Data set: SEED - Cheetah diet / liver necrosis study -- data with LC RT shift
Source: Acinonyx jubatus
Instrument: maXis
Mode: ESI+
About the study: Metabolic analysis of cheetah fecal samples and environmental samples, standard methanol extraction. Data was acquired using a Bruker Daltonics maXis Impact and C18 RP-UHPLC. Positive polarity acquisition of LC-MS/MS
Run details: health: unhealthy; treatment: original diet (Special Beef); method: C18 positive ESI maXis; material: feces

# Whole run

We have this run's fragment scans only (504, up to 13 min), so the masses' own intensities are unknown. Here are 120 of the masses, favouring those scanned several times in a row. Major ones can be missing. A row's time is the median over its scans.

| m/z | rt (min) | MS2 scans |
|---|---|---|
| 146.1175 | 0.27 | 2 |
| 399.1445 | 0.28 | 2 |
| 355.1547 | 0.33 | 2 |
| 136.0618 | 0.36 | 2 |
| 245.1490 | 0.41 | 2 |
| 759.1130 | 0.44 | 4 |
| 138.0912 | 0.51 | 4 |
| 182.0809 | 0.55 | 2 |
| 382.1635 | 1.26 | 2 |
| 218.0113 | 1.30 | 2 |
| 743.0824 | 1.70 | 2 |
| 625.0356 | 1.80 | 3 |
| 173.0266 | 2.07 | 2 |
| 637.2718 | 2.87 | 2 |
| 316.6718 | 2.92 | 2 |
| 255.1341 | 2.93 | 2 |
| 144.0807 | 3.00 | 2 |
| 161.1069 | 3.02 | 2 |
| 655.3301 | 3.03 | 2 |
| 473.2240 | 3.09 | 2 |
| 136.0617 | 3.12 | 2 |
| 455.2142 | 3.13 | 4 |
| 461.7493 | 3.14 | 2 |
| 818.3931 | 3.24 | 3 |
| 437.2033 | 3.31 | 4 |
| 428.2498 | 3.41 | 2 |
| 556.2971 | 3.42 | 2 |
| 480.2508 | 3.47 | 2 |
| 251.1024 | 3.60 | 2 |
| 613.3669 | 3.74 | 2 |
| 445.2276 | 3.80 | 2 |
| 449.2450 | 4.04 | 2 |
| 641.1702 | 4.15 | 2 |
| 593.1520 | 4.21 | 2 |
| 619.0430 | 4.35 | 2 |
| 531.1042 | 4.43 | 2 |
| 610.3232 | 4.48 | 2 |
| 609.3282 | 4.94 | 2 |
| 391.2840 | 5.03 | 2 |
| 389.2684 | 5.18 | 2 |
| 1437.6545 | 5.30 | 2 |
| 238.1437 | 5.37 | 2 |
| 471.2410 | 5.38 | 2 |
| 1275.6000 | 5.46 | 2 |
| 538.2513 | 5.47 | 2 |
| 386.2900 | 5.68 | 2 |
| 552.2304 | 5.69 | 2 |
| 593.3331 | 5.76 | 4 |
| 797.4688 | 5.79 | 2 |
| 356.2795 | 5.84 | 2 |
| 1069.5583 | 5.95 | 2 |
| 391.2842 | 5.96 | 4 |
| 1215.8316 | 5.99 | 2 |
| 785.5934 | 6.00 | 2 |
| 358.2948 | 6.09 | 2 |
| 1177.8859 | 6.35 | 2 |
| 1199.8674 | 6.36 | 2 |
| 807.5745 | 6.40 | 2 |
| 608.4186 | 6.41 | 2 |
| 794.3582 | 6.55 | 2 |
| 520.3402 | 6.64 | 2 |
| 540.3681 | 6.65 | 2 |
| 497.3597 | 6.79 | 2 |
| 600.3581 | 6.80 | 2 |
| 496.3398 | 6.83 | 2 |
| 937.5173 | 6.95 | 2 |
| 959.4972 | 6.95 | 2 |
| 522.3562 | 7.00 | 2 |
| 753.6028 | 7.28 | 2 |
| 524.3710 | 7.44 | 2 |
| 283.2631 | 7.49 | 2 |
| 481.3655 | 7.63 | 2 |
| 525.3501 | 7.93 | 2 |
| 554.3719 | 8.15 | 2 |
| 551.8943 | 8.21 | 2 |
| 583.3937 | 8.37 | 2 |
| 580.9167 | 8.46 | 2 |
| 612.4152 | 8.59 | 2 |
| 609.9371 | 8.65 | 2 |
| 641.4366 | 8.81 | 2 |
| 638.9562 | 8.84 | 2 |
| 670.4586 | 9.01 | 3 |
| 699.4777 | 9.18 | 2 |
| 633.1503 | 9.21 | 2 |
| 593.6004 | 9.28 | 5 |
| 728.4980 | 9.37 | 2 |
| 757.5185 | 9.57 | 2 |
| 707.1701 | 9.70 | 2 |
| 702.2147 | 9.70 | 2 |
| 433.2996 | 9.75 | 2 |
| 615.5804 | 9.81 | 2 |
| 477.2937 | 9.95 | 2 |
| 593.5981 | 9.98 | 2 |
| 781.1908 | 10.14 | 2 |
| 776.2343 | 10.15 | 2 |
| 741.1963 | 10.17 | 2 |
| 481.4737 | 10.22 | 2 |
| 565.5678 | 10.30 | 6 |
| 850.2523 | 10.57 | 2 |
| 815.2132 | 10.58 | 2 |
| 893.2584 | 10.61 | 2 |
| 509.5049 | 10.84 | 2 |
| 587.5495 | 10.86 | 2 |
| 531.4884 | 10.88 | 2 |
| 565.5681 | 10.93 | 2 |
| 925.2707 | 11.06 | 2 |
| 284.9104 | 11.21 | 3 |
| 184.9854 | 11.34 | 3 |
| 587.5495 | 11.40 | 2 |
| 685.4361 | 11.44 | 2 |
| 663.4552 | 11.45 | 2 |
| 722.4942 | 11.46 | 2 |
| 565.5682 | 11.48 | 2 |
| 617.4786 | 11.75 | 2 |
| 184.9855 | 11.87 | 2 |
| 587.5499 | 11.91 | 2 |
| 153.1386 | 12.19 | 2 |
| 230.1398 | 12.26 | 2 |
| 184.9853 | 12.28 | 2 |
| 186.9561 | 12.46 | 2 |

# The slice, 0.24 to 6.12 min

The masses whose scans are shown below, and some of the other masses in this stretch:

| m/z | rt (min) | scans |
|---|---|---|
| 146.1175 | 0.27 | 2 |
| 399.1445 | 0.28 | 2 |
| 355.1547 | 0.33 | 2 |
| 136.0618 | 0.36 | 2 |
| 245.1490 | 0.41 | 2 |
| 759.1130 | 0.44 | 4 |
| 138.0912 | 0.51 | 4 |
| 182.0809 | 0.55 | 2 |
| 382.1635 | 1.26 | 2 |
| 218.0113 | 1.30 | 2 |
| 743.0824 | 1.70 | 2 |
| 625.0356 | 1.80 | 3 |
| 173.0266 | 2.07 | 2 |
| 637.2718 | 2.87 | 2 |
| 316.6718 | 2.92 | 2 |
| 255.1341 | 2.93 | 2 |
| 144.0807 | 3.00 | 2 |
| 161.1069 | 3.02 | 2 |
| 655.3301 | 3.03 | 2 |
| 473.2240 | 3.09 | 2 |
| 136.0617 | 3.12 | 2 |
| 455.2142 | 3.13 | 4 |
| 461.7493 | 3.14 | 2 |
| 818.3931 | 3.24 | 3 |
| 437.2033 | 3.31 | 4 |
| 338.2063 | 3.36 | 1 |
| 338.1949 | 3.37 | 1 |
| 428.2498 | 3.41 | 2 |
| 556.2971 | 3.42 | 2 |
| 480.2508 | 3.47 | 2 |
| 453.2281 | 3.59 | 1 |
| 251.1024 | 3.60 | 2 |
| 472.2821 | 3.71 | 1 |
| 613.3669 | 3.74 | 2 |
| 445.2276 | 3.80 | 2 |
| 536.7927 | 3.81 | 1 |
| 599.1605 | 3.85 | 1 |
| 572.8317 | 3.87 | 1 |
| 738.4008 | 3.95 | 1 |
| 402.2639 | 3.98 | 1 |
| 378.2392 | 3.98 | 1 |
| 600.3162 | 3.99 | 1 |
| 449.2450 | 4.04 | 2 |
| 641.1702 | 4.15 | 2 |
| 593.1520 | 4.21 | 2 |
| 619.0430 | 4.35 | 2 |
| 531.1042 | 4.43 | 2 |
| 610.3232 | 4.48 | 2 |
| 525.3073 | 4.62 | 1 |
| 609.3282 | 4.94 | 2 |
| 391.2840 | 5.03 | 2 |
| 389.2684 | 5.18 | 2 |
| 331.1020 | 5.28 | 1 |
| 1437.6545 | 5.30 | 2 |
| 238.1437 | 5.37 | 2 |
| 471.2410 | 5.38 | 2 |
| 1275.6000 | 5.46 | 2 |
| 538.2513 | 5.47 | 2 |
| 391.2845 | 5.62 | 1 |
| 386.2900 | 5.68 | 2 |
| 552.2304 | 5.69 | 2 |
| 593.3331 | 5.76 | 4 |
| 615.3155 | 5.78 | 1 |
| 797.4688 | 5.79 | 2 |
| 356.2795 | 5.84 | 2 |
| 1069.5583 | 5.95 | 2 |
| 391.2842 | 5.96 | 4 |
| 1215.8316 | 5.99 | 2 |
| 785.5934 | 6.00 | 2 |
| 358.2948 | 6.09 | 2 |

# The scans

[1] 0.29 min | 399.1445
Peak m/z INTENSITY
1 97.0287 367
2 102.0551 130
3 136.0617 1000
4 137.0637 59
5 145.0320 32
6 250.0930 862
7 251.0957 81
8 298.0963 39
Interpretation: C15H22N6O5S, seen as [M+H]+. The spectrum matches S-adenosyl-L-methionine, C[S+](CCC(N)C(=O)[O-])CC1OC(n2cnc3c(N)ncnc32)C(O)C1O (MSI level 2). Belongs to Nucleosides, nucleotides, and analogues > 5-deoxyribonucleosides.
Fragment ions:
  298.0963 C11H16N5O3S+
  250.0930 C10H12N5O3+ (piece *CC1OC(n2cnc3c(N)ncnc32)C(O)C1O)
  136.0617 C5H6N5+ protonated adenine
  102.0551 C4H8NO2+
  97.0287 C5H5O2+

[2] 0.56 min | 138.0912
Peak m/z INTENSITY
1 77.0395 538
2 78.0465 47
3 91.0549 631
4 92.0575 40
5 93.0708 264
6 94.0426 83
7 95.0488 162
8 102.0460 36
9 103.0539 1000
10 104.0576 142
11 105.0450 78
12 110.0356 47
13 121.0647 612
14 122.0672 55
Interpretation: Level 2: Tyramine | C8H11NO | [M+H]+ | NCCc1ccc(O)cc1 No standard was run, so an isomer is possible. (Benzenoids > Benzene and substituted derivatives).
Fragment ions:
  121.0647 C8H9O+ loss of NH3
  103.0539 C8H7+ loss of H2O + NH3
  95.0488 C6H7O+ loss of C2H5N
  93.0708 C7H9+ loss of CH3NO
  91.0549 C7H7+ benzyl/tropylium
  77.0395 C6H5+ phenyl

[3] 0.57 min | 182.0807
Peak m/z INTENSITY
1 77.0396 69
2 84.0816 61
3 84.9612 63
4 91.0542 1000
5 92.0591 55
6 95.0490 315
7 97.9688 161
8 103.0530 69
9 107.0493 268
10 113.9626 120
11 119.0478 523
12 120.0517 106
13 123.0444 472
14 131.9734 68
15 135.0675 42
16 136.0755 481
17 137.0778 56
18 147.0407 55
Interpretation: C9H11NO3, seen as [M+H]+. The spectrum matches Tyrosine, NC(Cc1ccc(O)cc1)C(=O)O (MSI level 2). Stereochemistry is not determined. Compound class: Organic acids and derivatives / Carboxylic acids and derivatives.
Fragment ions:
  136.0755 C8H10NO+ tyrosine immonium
  123.0444 C7H7O2+ loss of C2H5NO
  107.0493 C7H7O+ hydroxybenzyl
  95.0490 C6H7O+ (piece *c1ccc(O)cc1)
  91.0542 C7H7+ benzyl/tropylium

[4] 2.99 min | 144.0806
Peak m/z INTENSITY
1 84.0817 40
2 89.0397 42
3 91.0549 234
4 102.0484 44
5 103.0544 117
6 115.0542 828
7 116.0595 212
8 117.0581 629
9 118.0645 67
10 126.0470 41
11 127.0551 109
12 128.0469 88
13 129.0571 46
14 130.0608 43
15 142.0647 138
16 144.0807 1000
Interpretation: Ion formula C10H10N+; adduct and structure open. Confidence 1.00. Class: Indoles and derivatives.
Fragment ions:
  144.0807 precursor
  127.0551 C10H7+ loss of NH3
  117.0581 C8H7N+•
  115.0542 C9H7+ loss of CH3N
  103.0544 C8H7+ loss of C2H3N
  91.0549 C7H7+ loss of C3H3N

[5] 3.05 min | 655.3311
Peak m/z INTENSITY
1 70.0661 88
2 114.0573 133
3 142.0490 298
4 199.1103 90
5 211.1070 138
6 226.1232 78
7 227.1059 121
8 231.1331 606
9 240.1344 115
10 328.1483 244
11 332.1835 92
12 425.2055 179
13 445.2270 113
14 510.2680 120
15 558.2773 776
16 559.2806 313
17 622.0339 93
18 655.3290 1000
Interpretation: C29H47N6O11+; most likely C29H46N6O11 as [M+H]+. No structure assigned. Confidence 0.93. Class: Carboxylic acids and derivatives.
Fragment ions:
  655.3290 precursor
  558.2773 C24H40N5O10+ loss of C5H7NO
  425.2055 C21H31NO8+•
  240.1344 C11H18N3O3+
  231.1331 C10H19N2O4+
  227.1059 C15H15O2+
  226.1232 C15H16NO+
  211.1070 C10H15N2O3+
  199.1103 C12H13N3+•
  142.0490 C6H8NO3+
  70.0661 C4H8N+
Possible structures for C29H46N6O11 [M+H]+ (probability):
  CC(C)C(NC(=O)C1CC(O)CN1C(=O)C(NC(=O)C1CC(O)CN1C(=O)C1CC(O)CN1C(=O)C1CCCN1)C(C)O)C(=O)O (in silico), p=0.16
  other, p=0.84

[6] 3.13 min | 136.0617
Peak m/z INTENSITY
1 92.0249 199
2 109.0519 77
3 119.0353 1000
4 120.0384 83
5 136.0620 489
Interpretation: [M+H]+ of Adenine (C5H5N5); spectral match. Nc1ncnc2[nH]cnc12 No standard was run, so an isomer is possible. Compound class: Organoheterocyclic compounds / Imidazopyrimidines.
Fragment ions:
  136.0620 precursor
  119.0353 C5H3N4+ loss of NH3
  109.0519 C4H5N4+ loss of HCN
  92.0249 C4H2N3+ loss of CH4N2

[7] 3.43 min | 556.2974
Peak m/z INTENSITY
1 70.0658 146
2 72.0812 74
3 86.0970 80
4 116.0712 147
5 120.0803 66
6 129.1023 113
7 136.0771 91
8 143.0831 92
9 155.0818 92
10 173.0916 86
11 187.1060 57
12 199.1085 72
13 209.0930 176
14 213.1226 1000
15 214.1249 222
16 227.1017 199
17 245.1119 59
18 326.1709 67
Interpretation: C25H42N5O9+; most likely C25H41N5O9 as [M+H]+. No structure assigned. Confidence 0.94.
Fragment ions:
  326.1709 C15H24N3O5+
  213.1226 C10H17N2O3+
  209.0930 C10H13N2O3+
  199.1085 C9H15N2O3+
  173.0916 C7H13N2O3+
  155.0818 C7H11N2O2+
  129.1023 C6H13N2O+
  120.0803 C8H10N+
  116.0712 C5H10NO2+
  86.0970 C5H12N+
  72.0812 C4H10N+
  70.0658 C4H8N+
Possible structures for C25H41N5O9 [M+H]+ (probability):
  CC(=O)NC(C(=O)NC(C(=O)NC(C(=O)N1CCCC1C(=O)N1CCCC1C(=O)O)C(C)C)C(C)O)C(C)O (in silico), p=0.21
  other, p=0.79

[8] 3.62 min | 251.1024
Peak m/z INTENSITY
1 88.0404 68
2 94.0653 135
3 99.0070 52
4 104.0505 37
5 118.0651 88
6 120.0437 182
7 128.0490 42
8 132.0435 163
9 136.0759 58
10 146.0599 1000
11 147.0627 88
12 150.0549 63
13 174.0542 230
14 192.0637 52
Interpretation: C12H14N2O4, [M+H]+: CC(=O)NC(CC(=O)c1ccccc1N)C(=O)O or an isomer (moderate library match).
Fragment ions:
  174.0542 C10H8NO2+ loss of C2H7NO2
  150.0549 C8H8NO2+
  146.0599 C9H8NO+
  136.0759 C8H10NO+
  132.0435 C8H6NO+
  120.0437 C7H6NO+
  104.0505 C7H6N+
  99.0070 C4H3O3+
  94.0653 C6H8N+

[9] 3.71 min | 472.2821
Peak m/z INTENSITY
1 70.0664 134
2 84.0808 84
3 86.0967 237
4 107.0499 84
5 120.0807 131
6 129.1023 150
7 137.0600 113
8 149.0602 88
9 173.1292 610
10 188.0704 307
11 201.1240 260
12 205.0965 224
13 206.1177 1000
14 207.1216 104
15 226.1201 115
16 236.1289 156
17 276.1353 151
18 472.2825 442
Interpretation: Ion formula probably C26H38N3O5+. A better scan would help confirm this. Confidence 0.76.
Fragment ions:
  472.2825 precursor
  236.1289 C13H18NO3+
  226.1201 C12H18O4+•
  206.1177 C12H16NO2+
  205.0965 C11H13N2O2+
  201.1240 C9H17N2O3+
  188.0704 C11H10NO2+
  173.1292 C8H17N2O2+
  149.0602 C9H9O2+
  137.0600 C8H9O2+
  129.1023 C6H13N2O+
  120.0807 C8H10N+
  107.0499 C7H7O+
  86.0967 C5H12N+
  84.0808 C5H10N+
Possible structures for C26H37N3O5 [M+H]+ (probability):
  COc1cc(CCC(=O)NCCCCNCCCNC(=O)CCc2ccc(O)cc2)ccc1O (in silico), p=0.12
  other, p=0.88

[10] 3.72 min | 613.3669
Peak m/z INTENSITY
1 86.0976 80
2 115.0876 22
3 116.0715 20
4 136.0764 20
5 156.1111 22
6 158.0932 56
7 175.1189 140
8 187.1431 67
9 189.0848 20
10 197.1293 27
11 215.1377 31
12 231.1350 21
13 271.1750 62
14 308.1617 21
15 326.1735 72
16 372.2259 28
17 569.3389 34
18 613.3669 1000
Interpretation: C27H49N8O8+; most likely C27H48N8O8 as [M+H]+. No structure assigned. Confidence 0.93. Class: Polypeptides.
Fragment ions:
  613.3669 precursor
  569.3389 C25H45N8O7+ loss of C2H4O
  326.1735 C16H20N7O+
  271.1750 C10H21N7O2+•
  197.1293 C10H17N2O2+
  175.1189 C6H15N4O2+
  158.0932 C6H12N3O2+
  136.0764 C8H10NO+
  116.0715 C5H10NO2+
  115.0876 C5H11N2O+

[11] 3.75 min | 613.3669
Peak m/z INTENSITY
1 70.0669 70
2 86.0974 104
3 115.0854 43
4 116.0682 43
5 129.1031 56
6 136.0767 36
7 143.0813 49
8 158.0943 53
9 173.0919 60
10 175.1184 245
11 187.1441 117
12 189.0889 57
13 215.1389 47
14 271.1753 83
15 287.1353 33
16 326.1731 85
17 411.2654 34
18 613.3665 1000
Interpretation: C27H49N8O8+; most likely C27H48N8O8 as [M+H]+. No structure assigned. Confidence 0.87. Class: Polypeptides.
Fragment ions:
  613.3665 precursor
  326.1731 C16H20N7O+
  271.1753 C10H21N7O2+•
  215.1389 C10H19N2O3+
  189.0889 C8H9N6+
  187.1441 C9H19N2O2+
  175.1184 C6H15N4O2+
  173.0919 C7H13N2O3+
  143.0813 C6H11N2O2+
  136.0767 C8H10NO+
  129.1031 C6H13N2O+
  86.0974 C5H12N+

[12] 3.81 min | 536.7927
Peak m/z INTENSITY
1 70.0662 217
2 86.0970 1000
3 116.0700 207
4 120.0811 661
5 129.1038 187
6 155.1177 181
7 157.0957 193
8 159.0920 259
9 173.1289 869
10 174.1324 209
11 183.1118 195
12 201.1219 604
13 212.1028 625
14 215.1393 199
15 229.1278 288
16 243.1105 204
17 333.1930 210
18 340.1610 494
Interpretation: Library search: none. Formula: undetermined. Small ions: 173.1289 C8H17N2O2+, 159.0920 C10H11N2+, 155.1177 C8H15N2O+, 120.0811 C8H10N+, 116.0700 C5H10NO2+, 86.0970 C5H12N+. Commonly read as 159.0920 (tryptophan immonium), 120.0811 (phenylalanine immonium), 86.0970 (leucine or isoleucine immonium), though other structures fit.

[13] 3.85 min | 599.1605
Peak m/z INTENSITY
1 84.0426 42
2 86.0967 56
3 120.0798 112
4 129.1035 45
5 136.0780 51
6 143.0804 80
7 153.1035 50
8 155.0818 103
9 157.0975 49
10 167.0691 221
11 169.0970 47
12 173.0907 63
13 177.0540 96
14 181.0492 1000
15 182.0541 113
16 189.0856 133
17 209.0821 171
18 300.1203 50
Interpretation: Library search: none. Ranked ion formulas (unconfirmed): C21H28N8O11P+ 0.11. Small ions: 155.0818 C7H11N2O2+, 86.0967 C5H12N+.

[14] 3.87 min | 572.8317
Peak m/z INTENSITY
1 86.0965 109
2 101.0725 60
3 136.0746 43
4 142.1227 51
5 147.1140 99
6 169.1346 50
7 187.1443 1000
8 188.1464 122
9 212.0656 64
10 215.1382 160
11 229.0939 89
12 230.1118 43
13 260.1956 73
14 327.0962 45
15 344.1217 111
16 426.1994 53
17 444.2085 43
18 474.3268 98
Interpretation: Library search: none. Formula: undetermined. Small ions: 142.1227 C8H16NO+, 86.0965 C5H12N+.

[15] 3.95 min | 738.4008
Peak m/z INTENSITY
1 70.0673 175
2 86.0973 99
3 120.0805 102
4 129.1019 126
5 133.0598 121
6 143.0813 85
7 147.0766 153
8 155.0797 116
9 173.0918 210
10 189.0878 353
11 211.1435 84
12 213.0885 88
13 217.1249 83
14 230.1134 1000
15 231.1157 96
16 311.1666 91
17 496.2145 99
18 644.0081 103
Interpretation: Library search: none. Formula: undetermined. Small ions: 173.0918 C7H13N2O3+, 147.0766 C5H11N2O3+, 143.0813 C6H11N2O2+, 120.0805 C8H10N+.

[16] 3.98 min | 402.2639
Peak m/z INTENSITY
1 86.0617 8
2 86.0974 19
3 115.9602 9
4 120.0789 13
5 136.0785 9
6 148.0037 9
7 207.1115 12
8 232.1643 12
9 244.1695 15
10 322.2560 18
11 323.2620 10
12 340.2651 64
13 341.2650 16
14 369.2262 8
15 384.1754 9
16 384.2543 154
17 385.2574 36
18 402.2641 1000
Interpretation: C24H36NO4+; most likely C24H35NO4 as [M+H]+. No structure assigned. A better scan would help confirm this. Confidence 0.71.
Fragment ions:
  402.2641 precursor
  384.2543 C24H34NO3+ loss of H2O
  340.2651 C23H34NO+ loss of CH2O3
  244.1695 C16H22NO+
  86.0974 C5H12N+
Possible structures for C24H35NO4 [M+H]+ (probability):
  Aspochalasin D, CC1=CC2C=C(C)C(C)C3C(CC(C)C)N=C(O)C23C(=O)C=CC(O)C(O)CC1, p=0.05
  Aspergillin PZ, CC1=CC2C3C(CC(=O)C24C(=O)NC(CC(C)C)C4C1C)C1OC3(C)CCC1O, p=0.03
  Aspochalasin M, CC1=CC2C=C(C)C(C)C3C(CC(C)C)NC(=O)C23C(=O)CCC(O)C(=O)CC1, p=0.03
  other, p=0.89

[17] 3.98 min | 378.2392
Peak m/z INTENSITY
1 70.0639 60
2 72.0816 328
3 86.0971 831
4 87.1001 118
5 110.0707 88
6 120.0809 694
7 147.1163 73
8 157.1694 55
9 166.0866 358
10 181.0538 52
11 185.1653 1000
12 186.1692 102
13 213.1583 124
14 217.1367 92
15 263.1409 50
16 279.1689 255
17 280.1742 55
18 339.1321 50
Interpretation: C20H32N3O4+; most likely C20H31N3O4 as [M+H]+. No structure assigned. Confidence 0.99. Class: Polypeptides.
Fragment ions:
  185.1653 C10H21N2O+
  166.0866 C9H12NO2+
  157.1694 C9H21N2+
  147.1163 C11H15+
  120.0809 C8H10N+
  110.0707 C5H8N3+
  86.0971 C5H12N+
  72.0816 C4H10N+
Possible structures for C20H31N3O4 [M+H]+ (probability):
  Val-Leu-Phe, CC(C)CC(NC(=O)C(N)C(C)C)C(=O)NC(Cc1ccccc1)C(=O)O, p=0.19
  Val-Ile-Phe, CCC(C)C(NC(=O)C(N)C(C)C)C(=O)NC(Cc1ccccc1)C(=O)O, p=0.08
  other, p=0.73

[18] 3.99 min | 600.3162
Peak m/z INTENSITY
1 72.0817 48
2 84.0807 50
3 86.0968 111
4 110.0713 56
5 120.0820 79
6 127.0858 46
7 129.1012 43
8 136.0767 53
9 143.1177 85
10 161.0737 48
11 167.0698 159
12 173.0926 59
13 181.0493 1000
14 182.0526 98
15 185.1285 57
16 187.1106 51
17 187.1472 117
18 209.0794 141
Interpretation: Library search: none. Formula: undetermined. Small ions: 143.1177 C7H15N2O+, 110.0713 C5H8N3+, 86.0968 C5H12N+.

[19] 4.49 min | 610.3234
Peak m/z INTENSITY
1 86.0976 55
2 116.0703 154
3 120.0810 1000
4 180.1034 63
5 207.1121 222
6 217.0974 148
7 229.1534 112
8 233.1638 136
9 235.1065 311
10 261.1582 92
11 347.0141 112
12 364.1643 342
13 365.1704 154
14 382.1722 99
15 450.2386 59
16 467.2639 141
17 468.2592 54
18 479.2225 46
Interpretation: C32H44N5O7+; most likely C32H43N5O7 as [M+H]+. No structure assigned. Confidence 0.98. Class: Polypeptides.
Fragment ions:
  468.2592 C25H34N5O4+
  467.2639 C26H35N4O4+
  450.2386 C26H32N3O4+
  382.1722 C16H24N5O6+
  364.1643 C21H22N3O3+
  235.1065 C10H13N5O2+•
  233.1638 C12H19N5+•
  217.0974 C12H13N2O2+
  207.1121 C11H15N2O2+
  120.0810 C8H10N+
  116.0703 C5H10NO2+
Possible structures for C32H43N5O7 [M+H]+ (probability):
  CC(C)CC(NC(=O)C(Cc1ccccc1)NC(=O)C(CO)NC(=O)C(N)Cc1ccccc1)C(=O)N1CCCC1C(=O)O (in silico), p=0.14
  CCC(C)C(NC(=O)C(Cc1ccccc1)NC(=O)C(CO)NC(=O)C(N)Cc1ccccc1)C(=O)N1CCCC1C(=O)O (in silico), p=0.10
  other, p=0.76

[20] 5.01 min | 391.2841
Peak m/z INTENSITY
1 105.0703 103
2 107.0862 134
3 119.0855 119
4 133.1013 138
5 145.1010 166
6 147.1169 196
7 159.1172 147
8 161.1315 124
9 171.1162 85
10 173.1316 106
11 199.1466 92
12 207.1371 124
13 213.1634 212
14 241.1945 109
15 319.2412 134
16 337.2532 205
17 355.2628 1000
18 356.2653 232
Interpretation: Neutral formula C24H40O5 ([M+H-H2O]+); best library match cholic acid, SMILES CC(CCC(=O)O)C1CCC2C3C(O)CC4CC(O)CCC4(C)C3CC(O)C12C. Could also be 3a,4b,7a-trihydroxy-5b-cholanoic acid (CC(CCC(=O)O)C1CCC2C3C(O)CC4C(O)C(O)CCC4(C)C3CCC12C). Class: Lipids and lipid-like molecules / Steroids and steroid derivatives.
Fragment ions:
  355.2628 C24H35O2+ loss of 2 H2O
  337.2532 C24H33O+ loss of 3 H2O
  319.2412 C24H31+
  241.1945 C18H25+
  213.1634 C16H21+
  207.1371 C13H19O2+
  173.1316 C13H17+
  171.1162 C13H15+
  159.1172 C12H15+
  147.1169 C11H15+
  145.1010 C11H13+
  133.1013 C10H13+
  119.0855 C9H11+
  107.0862 C8H11+
  105.0703 C8H9+

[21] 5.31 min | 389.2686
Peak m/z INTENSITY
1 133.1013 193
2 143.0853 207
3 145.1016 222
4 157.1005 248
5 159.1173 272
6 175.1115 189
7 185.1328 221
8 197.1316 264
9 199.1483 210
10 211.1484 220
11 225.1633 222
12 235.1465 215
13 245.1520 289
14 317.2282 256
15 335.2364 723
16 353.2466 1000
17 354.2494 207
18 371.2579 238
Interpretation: Ion formula C24H37O4+; adduct and structure open. Confidence 1.00. Class: Steroids and steroid derivatives.
Fragment ions:
  371.2579 C24H35O3+ loss of H2O
  353.2466 C24H33O2+ loss of 2 H2O
  335.2364 C24H31O+ loss of 3 H2O
  225.1633 C17H21+
  211.1484 C16H19+
  199.1483 C15H19+
  197.1316 C15H17+
  185.1328 C14H17+
  175.1115 C12H15O+
  159.1173 C12H15+
  157.1005 C12H13+
  145.1016 C11H13+
  143.0853 C11H11+
  133.1013 C10H13+

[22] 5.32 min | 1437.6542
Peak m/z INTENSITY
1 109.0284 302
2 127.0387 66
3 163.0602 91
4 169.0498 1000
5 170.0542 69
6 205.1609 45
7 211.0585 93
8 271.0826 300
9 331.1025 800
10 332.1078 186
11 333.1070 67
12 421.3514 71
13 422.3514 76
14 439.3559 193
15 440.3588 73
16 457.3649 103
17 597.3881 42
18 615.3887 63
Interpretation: soyasaponin Ab, C67H104O33, [M+H]+, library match (level 2). SMILES CC(=O)OCC1OC(OC2C(O)COC(OC3C(O)C(C)(C)CC4C5=CCC6C7(C)CCC(OC8OC(C(=O)O)C(O)C(O)C8OC8OC(CO)C(O)C(O)C8OC8OC(CO)C(O)C(O)C8O)C(C)(CO)C7CCC6(C)C5(C)CCC43C)C2O)C(OC(C)=O)C(OC(C)=O)C1OC(C)=O Regioisomers cannot be ruled out by MS2. Class: Prenol lipids.

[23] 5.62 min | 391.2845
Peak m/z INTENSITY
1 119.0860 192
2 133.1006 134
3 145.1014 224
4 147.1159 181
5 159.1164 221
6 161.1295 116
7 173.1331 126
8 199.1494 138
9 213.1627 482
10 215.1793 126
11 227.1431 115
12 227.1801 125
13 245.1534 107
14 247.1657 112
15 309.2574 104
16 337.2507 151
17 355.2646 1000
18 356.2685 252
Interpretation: cholic acid, C24H40O5, [M+H-H2O]+, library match (level 2). SMILES CC(CCC(=O)O)C1CCC2C3C(O)CC4CC(O)CCC4(C)C3CC(O)C12C The spectrum does not separate it from 1beta,3alpha,7alpha-Trihydroxy-5beta-cholan-24-oic Acid (CC(CCC(=O)O)C1CCC2C3C(O)CC4CC(O)CC(O)C4(C)C3CCC12C). Class: Steroids and steroid derivatives.
Fragment ions:
  355.2646 C24H35O2+ loss of 2 H2O
  309.2574 C23H33+
  245.1534 C16H21O2+
  227.1801 C17H23+
  215.1793 C16H23+
  173.1331 C13H17+
  159.1164 C12H15+
  145.1014 C11H13+
  133.1006 C10H13+
  119.0860 C9H11+

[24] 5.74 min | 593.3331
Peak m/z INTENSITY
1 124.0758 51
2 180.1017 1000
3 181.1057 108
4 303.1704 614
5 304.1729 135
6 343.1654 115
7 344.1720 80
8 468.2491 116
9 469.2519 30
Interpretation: C33H45N4O6+; most likely C33H44N4O6 as [M+H]+. No structure assigned. Confidence 0.99. Class: Tetrapyrroles and derivatives.
Fragment ions:
  468.2491 C26H34N3O5+
  343.1654 C19H23N2O4+
  303.1704 C17H23N2O3+
  180.1017 C10H14NO2+
  124.0758 C7H10NO+
Possible structures for C33H44N4O6 [M+H]+ (probability):
  Urobilinogen, CCC1=C(C)C(Cc2[nH]c(Cc3[nH]c(CC4NC(=O)C(C)=C4CC)c(C)c3CCC(=O)O)c(CCC(=O)O)c2C)NC1=O, p=0.47
  CCC1=C(C)C(Cc2[nH]c(Cc3[nH]c(CC4NC(=O)C(CC)=C4C)c(C)c3CCC(=O)O)c(CCC(=O)O)c2C)NC1=O, p=0.14
  other, p=0.39

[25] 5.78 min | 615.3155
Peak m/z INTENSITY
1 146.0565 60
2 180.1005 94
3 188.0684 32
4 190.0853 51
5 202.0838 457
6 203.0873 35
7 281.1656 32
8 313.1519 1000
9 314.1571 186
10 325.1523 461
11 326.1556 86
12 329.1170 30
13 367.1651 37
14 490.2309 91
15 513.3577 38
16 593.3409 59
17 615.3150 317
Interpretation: Elutes with scan 24, and the two masses fit one molecule, C33H44N4O6, as [M+H]+ there and [M+Na]+ here. [M+Na]+ of C33H44N4O6, probably Urobilinogen, CCC1=C(C)C(Cc2[nH]c(Cc3[nH]c(CC4NC(=O)C(C)=C4CC)c(C)c3CCC(=O)O)c(CCC(=O)O)c2C)NC1=O. Confidence 0.71. Class: Tetrapyrroles and derivatives.
Fragment ions:
  615.3150 precursor
  490.2309 C26H33N3NaO5+
  325.1523 C17H22N2NaO3+
  202.0838 C10H13NNaO2+
  146.0565 C4H8N3O3+
Possible structures for C33H44N4O6 [M+Na]+ (probability):
  Urobilinogen, CCC1=C(C)C(Cc2[nH]c(Cc3[nH]c(CC4NC(=O)C(C)=C4CC)c(C)c3CCC(=O)O)c(CCC(=O)O)c2C)NC1=O, p=0.71
  CCC1=C(C)C(Cc2[nH]c(Cc3[nH]c(CC4NC(=O)C(CC)=C4C)c(C)c3CCC(=O)O)c(CCC(=O)O)c2C)NC1=O, p=0.08
  other, p=0.21

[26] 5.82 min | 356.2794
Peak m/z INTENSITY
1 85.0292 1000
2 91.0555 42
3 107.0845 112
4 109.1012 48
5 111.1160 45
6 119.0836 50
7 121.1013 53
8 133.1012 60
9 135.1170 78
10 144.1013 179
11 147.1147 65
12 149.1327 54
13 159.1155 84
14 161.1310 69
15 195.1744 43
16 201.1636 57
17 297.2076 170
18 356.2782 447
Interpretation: acylcarnitine; CAR 13:1; C20H37NO4; [M+H]+.
Fragment ions:
  356.2782 precursor
  195.1744 C13H23O+
  149.1327 C11H17+
  144.1013 C7H14NO2+
  135.1170 C10H15+
  133.1012 C10H13+
  121.1013 C9H13+
  111.1160 C8H15+
  109.1012 C8H13+
  85.0292 C4H5O2+

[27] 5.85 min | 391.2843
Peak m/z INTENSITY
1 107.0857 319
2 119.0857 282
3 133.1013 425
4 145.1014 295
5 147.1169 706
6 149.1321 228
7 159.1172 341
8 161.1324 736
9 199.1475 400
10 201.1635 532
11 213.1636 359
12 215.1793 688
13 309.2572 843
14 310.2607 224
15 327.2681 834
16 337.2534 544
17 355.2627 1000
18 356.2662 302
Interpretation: Level 2: 12-Ketolithocholic acid | C24H38O4 | [M+H]+ | CC(CCC(=O)O)C1CCC2C3CCC4CC(O)CCC4(C)C3CC(=O)C12C Stereochemistry is not determined. Belongs to Lipids and lipid-like molecules > Steroids and steroid derivatives.
Fragment ions:
  355.2627 C24H35O2+ loss of 2 H2O
  337.2534 C24H33O+ loss of 3 H2O
  327.2681 C23H35O+ loss of CH2O2 + H2O
  309.2572 C23H33+
  215.1793 C16H23+
  213.1636 C16H21+
  201.1635 C15H21+
  199.1475 C15H19+
  161.1324 C12H17+
  159.1172 C12H15+
  149.1321 C11H17+
  147.1169 C11H15+
  145.1014 C11H13+
  133.1013 C10H13+
  119.0857 C9H11+
  107.0857 C8H11+

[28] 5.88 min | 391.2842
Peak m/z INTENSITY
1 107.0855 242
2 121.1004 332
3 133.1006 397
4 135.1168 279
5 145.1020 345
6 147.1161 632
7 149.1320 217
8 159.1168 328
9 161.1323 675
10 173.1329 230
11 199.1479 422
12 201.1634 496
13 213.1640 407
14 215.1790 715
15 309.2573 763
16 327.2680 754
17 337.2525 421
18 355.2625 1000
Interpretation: C24H38O4, seen as [M+H]+. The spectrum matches 12-Ketolithocholic acid, CC(CCC(=O)O)C1CCC2C3CCC4CC(O)CCC4(C)C3CC(=O)C12C (MSI level 2). Class: Steroids and steroid derivatives.
Fragment ions:
  355.2625 C24H35O2+ loss of 2 H2O
  337.2525 C24H33O+ loss of 3 H2O
  327.2680 C23H35O+ loss of CH2O2 + H2O
  309.2573 C23H33+
  215.1790 C16H23+
  213.1640 C16H21+
  201.1634 C15H21+
  199.1479 C15H19+
  173.1329 C13H17+
  161.1323 C12H17+
  159.1168 C12H15+
  149.1320 C11H17+
  147.1161 C11H15+
  145.1020 C11H13+
  135.1168 C10H15+
  133.1006 C10H13+
  121.1004 C9H13+
  107.0855 C8H11+

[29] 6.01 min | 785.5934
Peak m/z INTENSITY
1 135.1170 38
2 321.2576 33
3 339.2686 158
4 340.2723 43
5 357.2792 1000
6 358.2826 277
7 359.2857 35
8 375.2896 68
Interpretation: Ion formula C48H81O8+; adduct and structure open. Confidence 1.00. Class: Steroids and steroid derivatives.
Fragment ions:
  375.2896 C24H39O3+
  357.2792 C24H37O2+
  339.2686 C24H35O+

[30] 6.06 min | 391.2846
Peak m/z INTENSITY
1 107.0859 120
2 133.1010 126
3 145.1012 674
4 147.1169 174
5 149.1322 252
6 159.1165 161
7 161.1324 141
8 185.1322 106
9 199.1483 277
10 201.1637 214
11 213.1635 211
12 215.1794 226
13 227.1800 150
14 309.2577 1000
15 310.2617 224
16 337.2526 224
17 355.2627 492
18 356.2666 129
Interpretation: [M+H]+ of 12-Ketolithocholic acid (C24H38O4); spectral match. CC(CCC(=O)O)C1CCC2C3CCC4CC(O)CCC4(C)C3CC(=O)C12C. (Lipids and lipid-like molecules > Steroids and steroid derivatives).
Fragment ions:
  355.2627 C24H35O2+ loss of 2 H2O
  337.2526 C24H33O+ loss of 3 H2O
  309.2577 C23H33+
  227.1800 C17H23+
  215.1794 C16H23+
  213.1635 C16H21+
  201.1637 C15H21+
  199.1483 C15H19+
  185.1322 C14H17+
  161.1324 C12H17+
  159.1165 C12H15+
  149.1322 C11H17+
  147.1169 C11H15+
  145.1012 C11H13+
  133.1010 C10H13+
  107.0859 C8H11+

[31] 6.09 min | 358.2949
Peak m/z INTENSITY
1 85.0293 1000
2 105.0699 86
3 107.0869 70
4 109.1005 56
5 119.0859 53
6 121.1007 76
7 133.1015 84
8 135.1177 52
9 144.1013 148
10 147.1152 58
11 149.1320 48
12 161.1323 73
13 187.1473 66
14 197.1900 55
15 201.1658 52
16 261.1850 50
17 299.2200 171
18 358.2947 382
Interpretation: CAR 13:0, C20H39NO4, [M+H]+; acylcarnitine by its class-specific fragments.
Fragment ions:
  358.2947 precursor
  197.1900 C13H25O+
  187.1473 C14H19+
  161.1323 C12H17+
  149.1320 C11H17+
  144.1013 C7H14NO2+
  135.1177 C10H15+
  133.1015 C10H13+
  121.1007 C9H13+
  119.0859 C9H11+
  109.1005 C8H13+
  105.0699 C8H9+
  85.0293 C4H5O2+

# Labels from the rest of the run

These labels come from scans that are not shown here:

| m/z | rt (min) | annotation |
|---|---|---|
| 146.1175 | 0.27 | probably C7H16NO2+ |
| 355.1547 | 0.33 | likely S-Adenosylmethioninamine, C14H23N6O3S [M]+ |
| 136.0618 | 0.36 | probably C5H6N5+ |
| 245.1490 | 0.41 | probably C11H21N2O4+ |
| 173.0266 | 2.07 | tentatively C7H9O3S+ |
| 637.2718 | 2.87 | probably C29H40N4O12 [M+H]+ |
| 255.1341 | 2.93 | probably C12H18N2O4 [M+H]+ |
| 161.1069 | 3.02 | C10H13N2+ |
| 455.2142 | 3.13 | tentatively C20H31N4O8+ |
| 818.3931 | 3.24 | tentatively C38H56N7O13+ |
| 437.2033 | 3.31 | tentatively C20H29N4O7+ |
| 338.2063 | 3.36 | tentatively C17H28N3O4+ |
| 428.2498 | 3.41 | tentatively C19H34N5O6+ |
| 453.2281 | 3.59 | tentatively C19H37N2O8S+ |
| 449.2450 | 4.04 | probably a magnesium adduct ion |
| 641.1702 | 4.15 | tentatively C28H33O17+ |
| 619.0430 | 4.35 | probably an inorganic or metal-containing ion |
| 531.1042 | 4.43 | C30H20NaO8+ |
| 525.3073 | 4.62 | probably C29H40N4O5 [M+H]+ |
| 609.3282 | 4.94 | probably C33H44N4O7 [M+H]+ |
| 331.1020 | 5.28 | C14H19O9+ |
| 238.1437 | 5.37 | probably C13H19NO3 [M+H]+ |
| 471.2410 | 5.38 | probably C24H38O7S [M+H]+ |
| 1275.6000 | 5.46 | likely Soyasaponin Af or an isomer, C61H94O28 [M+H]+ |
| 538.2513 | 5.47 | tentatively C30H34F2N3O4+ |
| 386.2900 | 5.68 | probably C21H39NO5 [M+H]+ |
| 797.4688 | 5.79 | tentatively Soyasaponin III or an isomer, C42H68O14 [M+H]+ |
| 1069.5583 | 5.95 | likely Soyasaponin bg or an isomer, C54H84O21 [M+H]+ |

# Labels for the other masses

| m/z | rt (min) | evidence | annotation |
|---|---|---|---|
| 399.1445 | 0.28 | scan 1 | putatively S-adenosyl-L-methionine, C15H22N6O5S [M+H]+ |
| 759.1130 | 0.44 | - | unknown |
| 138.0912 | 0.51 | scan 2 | putatively Tyramine, C8H11NO [M+H]+ |
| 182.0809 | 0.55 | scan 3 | putatively Tyrosine, C9H11NO3 [M+H]+ |
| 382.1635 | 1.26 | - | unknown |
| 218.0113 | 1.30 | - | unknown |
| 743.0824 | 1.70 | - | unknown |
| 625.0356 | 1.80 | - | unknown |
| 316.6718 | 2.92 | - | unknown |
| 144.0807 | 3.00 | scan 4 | C10H10N+ |
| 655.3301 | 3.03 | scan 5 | probably C29H46N6O11 [M+H]+ |
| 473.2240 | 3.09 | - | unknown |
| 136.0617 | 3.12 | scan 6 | putatively Adenine, C5H5N5 [M+H]+ |
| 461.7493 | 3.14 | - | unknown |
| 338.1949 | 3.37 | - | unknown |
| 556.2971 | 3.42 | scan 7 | probably C25H41N5O9 [M+H]+ |
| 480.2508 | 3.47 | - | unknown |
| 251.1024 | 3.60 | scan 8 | tentatively CC(=O)NC(CC(=O)c1ccccc1N)C(=O)O or an isomer, C12H14N2O4 [M+H]+ |
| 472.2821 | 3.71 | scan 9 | tentatively C26H38N3O5+ |
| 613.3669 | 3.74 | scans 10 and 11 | probably C27H48N8O8 [M+H]+ |
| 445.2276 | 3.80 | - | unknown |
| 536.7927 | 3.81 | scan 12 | unknown |
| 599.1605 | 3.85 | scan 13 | unknown |
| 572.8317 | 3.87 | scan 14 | unknown |
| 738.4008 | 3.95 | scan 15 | unknown |
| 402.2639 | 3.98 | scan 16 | probably C24H35NO4 [M+H]+ |
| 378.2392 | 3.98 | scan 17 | probably C20H31N3O4 [M+H]+ |
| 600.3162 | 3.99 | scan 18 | unknown |
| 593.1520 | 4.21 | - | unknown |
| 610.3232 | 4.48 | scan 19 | probably C32H43N5O7 [M+H]+ |
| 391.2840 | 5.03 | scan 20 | putatively cholic acid or an isomer, C24H40O5 [M+H-H2O]+ |
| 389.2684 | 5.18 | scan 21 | C24H37O4+ |
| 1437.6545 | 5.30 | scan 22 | putatively soyasaponin Ab or an isomer, C67H104O33 [M+H]+ |
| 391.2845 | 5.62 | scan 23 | putatively cholic acid or an isomer, C24H40O5 [M+H-H2O]+ |
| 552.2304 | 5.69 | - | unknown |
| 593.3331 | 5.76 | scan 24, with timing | probably [M+H]+ of the molecule that gives 615.3155 (likely Urobilinogen) |
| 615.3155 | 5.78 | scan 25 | likely Urobilinogen, C33H44N4O6 [M+Na]+ |
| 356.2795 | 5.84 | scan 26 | CAR 13:1, C20H37NO4 [M+H]+ |
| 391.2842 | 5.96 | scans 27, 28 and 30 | putatively 12-Ketolithocholic acid, C24H38O4 [M+H]+ |
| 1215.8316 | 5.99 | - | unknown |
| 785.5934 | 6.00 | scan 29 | C48H81O8+ |
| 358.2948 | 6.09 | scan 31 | CAR 13:0, C20H39NO4 [M+H]+ |

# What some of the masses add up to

- At 5.78 min, 2 masses probably come from one molecule, likely Urobilinogen (C33H44N4O6): 615.3155 [M+Na]+ and 593.3331 [M+H]+.